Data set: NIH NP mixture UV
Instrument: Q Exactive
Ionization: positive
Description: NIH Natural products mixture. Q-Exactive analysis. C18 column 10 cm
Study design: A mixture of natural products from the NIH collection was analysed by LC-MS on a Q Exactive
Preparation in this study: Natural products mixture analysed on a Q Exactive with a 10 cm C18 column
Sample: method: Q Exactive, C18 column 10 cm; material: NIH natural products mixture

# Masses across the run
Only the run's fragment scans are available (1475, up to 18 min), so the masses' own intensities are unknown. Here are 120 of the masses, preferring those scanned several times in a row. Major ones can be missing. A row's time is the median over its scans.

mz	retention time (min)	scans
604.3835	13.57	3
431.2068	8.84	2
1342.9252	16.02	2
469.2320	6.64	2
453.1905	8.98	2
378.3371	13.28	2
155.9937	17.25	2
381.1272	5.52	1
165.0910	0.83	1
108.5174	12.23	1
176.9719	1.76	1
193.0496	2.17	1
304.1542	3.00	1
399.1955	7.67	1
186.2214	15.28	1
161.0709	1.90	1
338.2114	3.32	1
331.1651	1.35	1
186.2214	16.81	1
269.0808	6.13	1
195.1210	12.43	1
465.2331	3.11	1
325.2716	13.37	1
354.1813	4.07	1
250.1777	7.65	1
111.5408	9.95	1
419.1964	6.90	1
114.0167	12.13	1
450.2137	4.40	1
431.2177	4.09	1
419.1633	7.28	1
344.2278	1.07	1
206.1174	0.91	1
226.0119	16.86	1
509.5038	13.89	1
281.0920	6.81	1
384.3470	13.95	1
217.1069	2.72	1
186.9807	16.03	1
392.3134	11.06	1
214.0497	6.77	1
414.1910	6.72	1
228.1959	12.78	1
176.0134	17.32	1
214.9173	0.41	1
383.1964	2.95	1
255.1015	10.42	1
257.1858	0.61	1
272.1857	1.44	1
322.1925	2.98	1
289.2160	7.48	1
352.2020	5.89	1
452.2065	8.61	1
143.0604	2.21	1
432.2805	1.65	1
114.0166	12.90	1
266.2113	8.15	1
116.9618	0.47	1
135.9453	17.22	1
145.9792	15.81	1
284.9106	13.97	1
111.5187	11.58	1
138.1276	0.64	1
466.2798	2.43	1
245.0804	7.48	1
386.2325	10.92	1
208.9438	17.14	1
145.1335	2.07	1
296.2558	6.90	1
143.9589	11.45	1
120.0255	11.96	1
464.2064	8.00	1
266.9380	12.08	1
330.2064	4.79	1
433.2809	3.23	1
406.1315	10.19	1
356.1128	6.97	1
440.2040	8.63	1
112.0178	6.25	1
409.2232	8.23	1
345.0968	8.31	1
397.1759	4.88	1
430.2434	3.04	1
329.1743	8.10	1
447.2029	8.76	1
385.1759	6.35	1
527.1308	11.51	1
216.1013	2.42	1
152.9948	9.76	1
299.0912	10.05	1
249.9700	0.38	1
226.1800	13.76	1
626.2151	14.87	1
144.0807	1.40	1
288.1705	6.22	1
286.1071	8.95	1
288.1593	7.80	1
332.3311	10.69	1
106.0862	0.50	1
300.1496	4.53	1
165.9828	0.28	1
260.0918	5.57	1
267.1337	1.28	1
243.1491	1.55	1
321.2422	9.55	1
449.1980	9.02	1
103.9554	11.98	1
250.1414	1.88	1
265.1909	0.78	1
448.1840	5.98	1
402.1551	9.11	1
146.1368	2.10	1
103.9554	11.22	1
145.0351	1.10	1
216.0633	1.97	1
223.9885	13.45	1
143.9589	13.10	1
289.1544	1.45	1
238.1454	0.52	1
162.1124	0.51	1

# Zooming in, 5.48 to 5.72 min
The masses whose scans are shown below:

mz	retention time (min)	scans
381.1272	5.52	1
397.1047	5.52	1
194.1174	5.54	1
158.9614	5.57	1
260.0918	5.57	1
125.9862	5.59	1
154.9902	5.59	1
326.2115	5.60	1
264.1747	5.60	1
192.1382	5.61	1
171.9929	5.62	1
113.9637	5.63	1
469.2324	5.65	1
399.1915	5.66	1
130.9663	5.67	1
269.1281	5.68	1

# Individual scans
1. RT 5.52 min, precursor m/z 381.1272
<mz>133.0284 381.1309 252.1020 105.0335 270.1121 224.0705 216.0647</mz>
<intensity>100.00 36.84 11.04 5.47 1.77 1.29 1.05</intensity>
Ranked ion formulas (unconfirmed): C21H21N2O3S+, score 0.36. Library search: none.

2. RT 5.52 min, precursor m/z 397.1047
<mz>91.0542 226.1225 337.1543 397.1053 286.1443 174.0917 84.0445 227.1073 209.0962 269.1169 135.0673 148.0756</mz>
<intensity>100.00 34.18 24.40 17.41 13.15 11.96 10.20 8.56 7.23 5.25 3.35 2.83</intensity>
Formula: undetermined. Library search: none.

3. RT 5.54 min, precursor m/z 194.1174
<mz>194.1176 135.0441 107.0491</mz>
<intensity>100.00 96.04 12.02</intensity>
Ion formula C11H16NO2+; adduct and structure open. Estimated probability 0.99.
Peaks:
107.0491 C7H7O+ (C4H9NO lost)
135.0441 C8H7O2+ (C3H9N lost)
194.1176 C11H16NO2+ precursor

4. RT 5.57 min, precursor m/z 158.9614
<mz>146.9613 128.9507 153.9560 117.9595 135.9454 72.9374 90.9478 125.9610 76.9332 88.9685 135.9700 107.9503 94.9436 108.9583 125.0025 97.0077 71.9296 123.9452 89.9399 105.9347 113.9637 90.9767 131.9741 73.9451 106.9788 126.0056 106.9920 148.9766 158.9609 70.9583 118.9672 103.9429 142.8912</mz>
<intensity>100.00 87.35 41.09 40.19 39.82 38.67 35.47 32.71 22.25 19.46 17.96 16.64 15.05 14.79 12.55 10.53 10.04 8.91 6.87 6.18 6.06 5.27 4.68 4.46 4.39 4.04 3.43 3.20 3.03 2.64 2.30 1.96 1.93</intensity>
Reads as salt cluster ion. Estimated probability 0.80.

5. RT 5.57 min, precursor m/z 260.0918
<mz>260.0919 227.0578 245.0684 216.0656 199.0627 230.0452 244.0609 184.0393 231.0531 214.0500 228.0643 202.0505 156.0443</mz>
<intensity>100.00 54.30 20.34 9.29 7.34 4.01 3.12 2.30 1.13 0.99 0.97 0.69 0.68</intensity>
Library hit: Skimmianine; C14H13NO4; [M+H]+; c1(OC)c2ccoc2nc2c(OC)c(OC)ccc12.
Peaks:
184.0393 C11H6NO2+ (C3H8O2 lost)
199.0627 C12H9NO2+•
216.0656 C12H10NO3+ (C2H4O lost)
227.0578 C13H9NO3+•
230.0452 C12H8NO4+ (C2H6 lost)
244.0609 C13H10NO4+ (CH4 lost)
245.0684 C13H11NO4+•
260.0919 C14H14NO4+ precursor

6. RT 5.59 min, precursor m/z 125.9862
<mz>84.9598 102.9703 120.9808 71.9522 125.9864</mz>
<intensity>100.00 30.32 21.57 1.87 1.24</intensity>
Likely calcium adduct ion: CaC3H4NO2+. Estimated probability 0.65.

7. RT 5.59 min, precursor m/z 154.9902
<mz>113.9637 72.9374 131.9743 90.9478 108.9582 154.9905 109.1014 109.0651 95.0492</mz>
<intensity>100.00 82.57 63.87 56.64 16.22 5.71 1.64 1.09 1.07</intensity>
Reads as inorganic or metal-containing ion. Estimated probability 0.80.

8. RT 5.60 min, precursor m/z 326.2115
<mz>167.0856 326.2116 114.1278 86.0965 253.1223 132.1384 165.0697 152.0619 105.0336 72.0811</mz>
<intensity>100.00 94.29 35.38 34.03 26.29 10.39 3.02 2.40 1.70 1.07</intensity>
C21H27NO2, [M+H]+: CCN(CC)CCCOC(=O)C(c1ccccc1)c1ccccc1 or an isomer (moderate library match).
Peaks:
114.1278 C7H16N+
132.1384 C7H18NO+
165.0697 C13H9+
167.0856 C13H11+
253.1223 C17H17O2+ (C4H11N lost)
326.2116 C21H28NO2+ precursor

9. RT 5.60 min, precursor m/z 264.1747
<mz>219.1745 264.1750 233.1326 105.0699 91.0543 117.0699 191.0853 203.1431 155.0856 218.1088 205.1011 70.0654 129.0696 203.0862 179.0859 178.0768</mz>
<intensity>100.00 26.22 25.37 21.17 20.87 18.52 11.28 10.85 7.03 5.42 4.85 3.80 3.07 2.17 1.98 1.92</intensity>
Ion formula C19H22N+; adduct and structure open.

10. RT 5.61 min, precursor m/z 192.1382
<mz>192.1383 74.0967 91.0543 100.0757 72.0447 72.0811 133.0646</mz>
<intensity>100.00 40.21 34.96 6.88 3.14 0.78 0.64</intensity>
[M+H]+ of C12H17NO, probably N,N-Diethyl-2-phenylacetamide, CCN(CC)C(=O)Cc1ccccc1. Estimated probability 0.77.
Peaks:
72.0447 C3H6NO+
74.0967 C4H12N+ (piece *N(CC)CC)
91.0543 C7H7+ benzyl/tropylium
100.0757 C5H10NO+ (piece *C(=O)N(CC)CC)
192.1383 C12H18NO+ precursor
Chance of each structure for C12H17NO [M+H]+:
N,N-Diethyl-2-phenylacetamide, CCN(CC)C(=O)Cc1ccccc1 (77%)
none of these (23%)

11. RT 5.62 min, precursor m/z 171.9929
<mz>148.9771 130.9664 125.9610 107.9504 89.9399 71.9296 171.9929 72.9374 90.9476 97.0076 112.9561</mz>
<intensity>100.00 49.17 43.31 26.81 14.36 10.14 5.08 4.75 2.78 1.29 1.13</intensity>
Reads as inorganic or metal-containing ion. Estimated probability 0.80.

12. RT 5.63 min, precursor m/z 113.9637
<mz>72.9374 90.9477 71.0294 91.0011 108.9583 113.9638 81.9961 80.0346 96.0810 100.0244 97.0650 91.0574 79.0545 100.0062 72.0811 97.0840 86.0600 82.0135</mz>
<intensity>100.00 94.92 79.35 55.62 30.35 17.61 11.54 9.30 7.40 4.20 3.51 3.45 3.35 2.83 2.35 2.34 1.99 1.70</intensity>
Likely iron adduct ion: FeC2H4NO+. Estimated probability 0.97.

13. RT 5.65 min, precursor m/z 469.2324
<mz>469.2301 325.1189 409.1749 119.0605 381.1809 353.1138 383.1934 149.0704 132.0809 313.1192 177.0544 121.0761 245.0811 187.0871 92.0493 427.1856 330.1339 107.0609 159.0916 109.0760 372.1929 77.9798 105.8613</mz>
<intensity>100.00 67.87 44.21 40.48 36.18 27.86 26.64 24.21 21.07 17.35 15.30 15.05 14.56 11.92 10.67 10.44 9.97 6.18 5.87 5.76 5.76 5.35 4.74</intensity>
Mass differences fit C3H6 to 427.1856. Formula: undetermined. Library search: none.

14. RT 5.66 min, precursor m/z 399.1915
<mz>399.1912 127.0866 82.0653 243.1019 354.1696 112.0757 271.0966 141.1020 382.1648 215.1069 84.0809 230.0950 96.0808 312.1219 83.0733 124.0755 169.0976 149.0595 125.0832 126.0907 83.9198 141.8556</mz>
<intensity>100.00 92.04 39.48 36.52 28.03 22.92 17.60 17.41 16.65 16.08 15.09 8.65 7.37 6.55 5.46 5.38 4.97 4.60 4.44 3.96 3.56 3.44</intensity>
[M+H]+ of C22H26N2O5; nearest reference Cc1c(OCC(=O)N2CCC(C(N)=O)CC2)ccc2c3c(c(=O)oc12)CCCC3, or a close isomer.
Peaks:
96.0808 C6H10N+
112.0757 C6H10NO+
124.0755 C7H10NO+
126.0907 C7H12NO+
127.0866 C6H11N2O+
141.1020 C7H13N2O+
149.0595 C9H9O2+
169.0976 C8H13N2O2+
215.1069 C14H15O2+
243.1019 C15H15O3+
271.0966 C16H15O4+
354.1696 C21H24NO4+ (CH3NO lost)
382.1648 C22H24NO5+ (NH3 lost)
399.1912 C22H27N2O5+ precursor

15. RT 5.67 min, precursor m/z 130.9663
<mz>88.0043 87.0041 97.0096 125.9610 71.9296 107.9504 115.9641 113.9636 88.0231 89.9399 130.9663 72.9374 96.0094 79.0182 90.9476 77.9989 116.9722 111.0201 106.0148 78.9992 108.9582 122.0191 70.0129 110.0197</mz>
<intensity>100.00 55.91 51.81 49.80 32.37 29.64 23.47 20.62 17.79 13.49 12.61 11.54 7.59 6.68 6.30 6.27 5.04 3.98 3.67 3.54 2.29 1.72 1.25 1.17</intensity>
Likely iron adduct ion: FeC2H5NO2+. Estimated probability 0.97.

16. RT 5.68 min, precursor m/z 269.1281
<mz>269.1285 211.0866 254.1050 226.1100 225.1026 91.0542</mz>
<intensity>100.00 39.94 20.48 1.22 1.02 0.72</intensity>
Likely formula C16H16N2O2 ([M+H]+, ion C16H17N2O2+). Estimated probability 0.95.
Peaks:
211.0866 C13H11N2O+ (C3H6O lost)
254.1050 C15H14N2O2+•
269.1285 C16H17N2O2+ precursor

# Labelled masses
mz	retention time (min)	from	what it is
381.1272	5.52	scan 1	unknown
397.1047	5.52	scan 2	unknown
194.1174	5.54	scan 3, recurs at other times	C11H16NO2+ (perhaps background, or a peak's tail)
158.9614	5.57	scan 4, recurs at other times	probably a salt cluster ion (perhaps background, or a peak's tail)
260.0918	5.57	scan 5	putatively Skimmianine, C14H13NO4 [M+H]+
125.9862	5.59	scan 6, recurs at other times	probably a calcium adduct ion (perhaps background, or a peak's tail)
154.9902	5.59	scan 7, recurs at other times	probably an inorganic or metal-containing ion (perhaps background, or a peak's tail)
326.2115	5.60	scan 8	tentatively CCN(CC)CCCOC(=O)C(c1ccccc1)c1ccccc1 or an isomer, C21H27NO2 [M+H]+
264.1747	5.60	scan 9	probably C19H22N+
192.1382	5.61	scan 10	likely N,N-Diethyl-2-phenylacetamide, C12H17NO [M+H]+
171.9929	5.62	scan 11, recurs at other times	probably an inorganic or metal-containing ion (perhaps background, or a peak's tail)
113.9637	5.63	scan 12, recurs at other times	probably an iron adduct ion (perhaps background, or a peak's tail)
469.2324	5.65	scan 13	unknown
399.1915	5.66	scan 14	tentatively Cc1c(OCC(=O)N2CCC(C(N)=O)CC2)ccc2c3c(c(=O)oc12)CCCC3 or an isomer, C22H26N2O5 [M+H]+
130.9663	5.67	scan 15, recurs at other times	probably an iron adduct ion (perhaps background, or a peak's tail)
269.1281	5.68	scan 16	probably C16H16N2O2 [M+H]+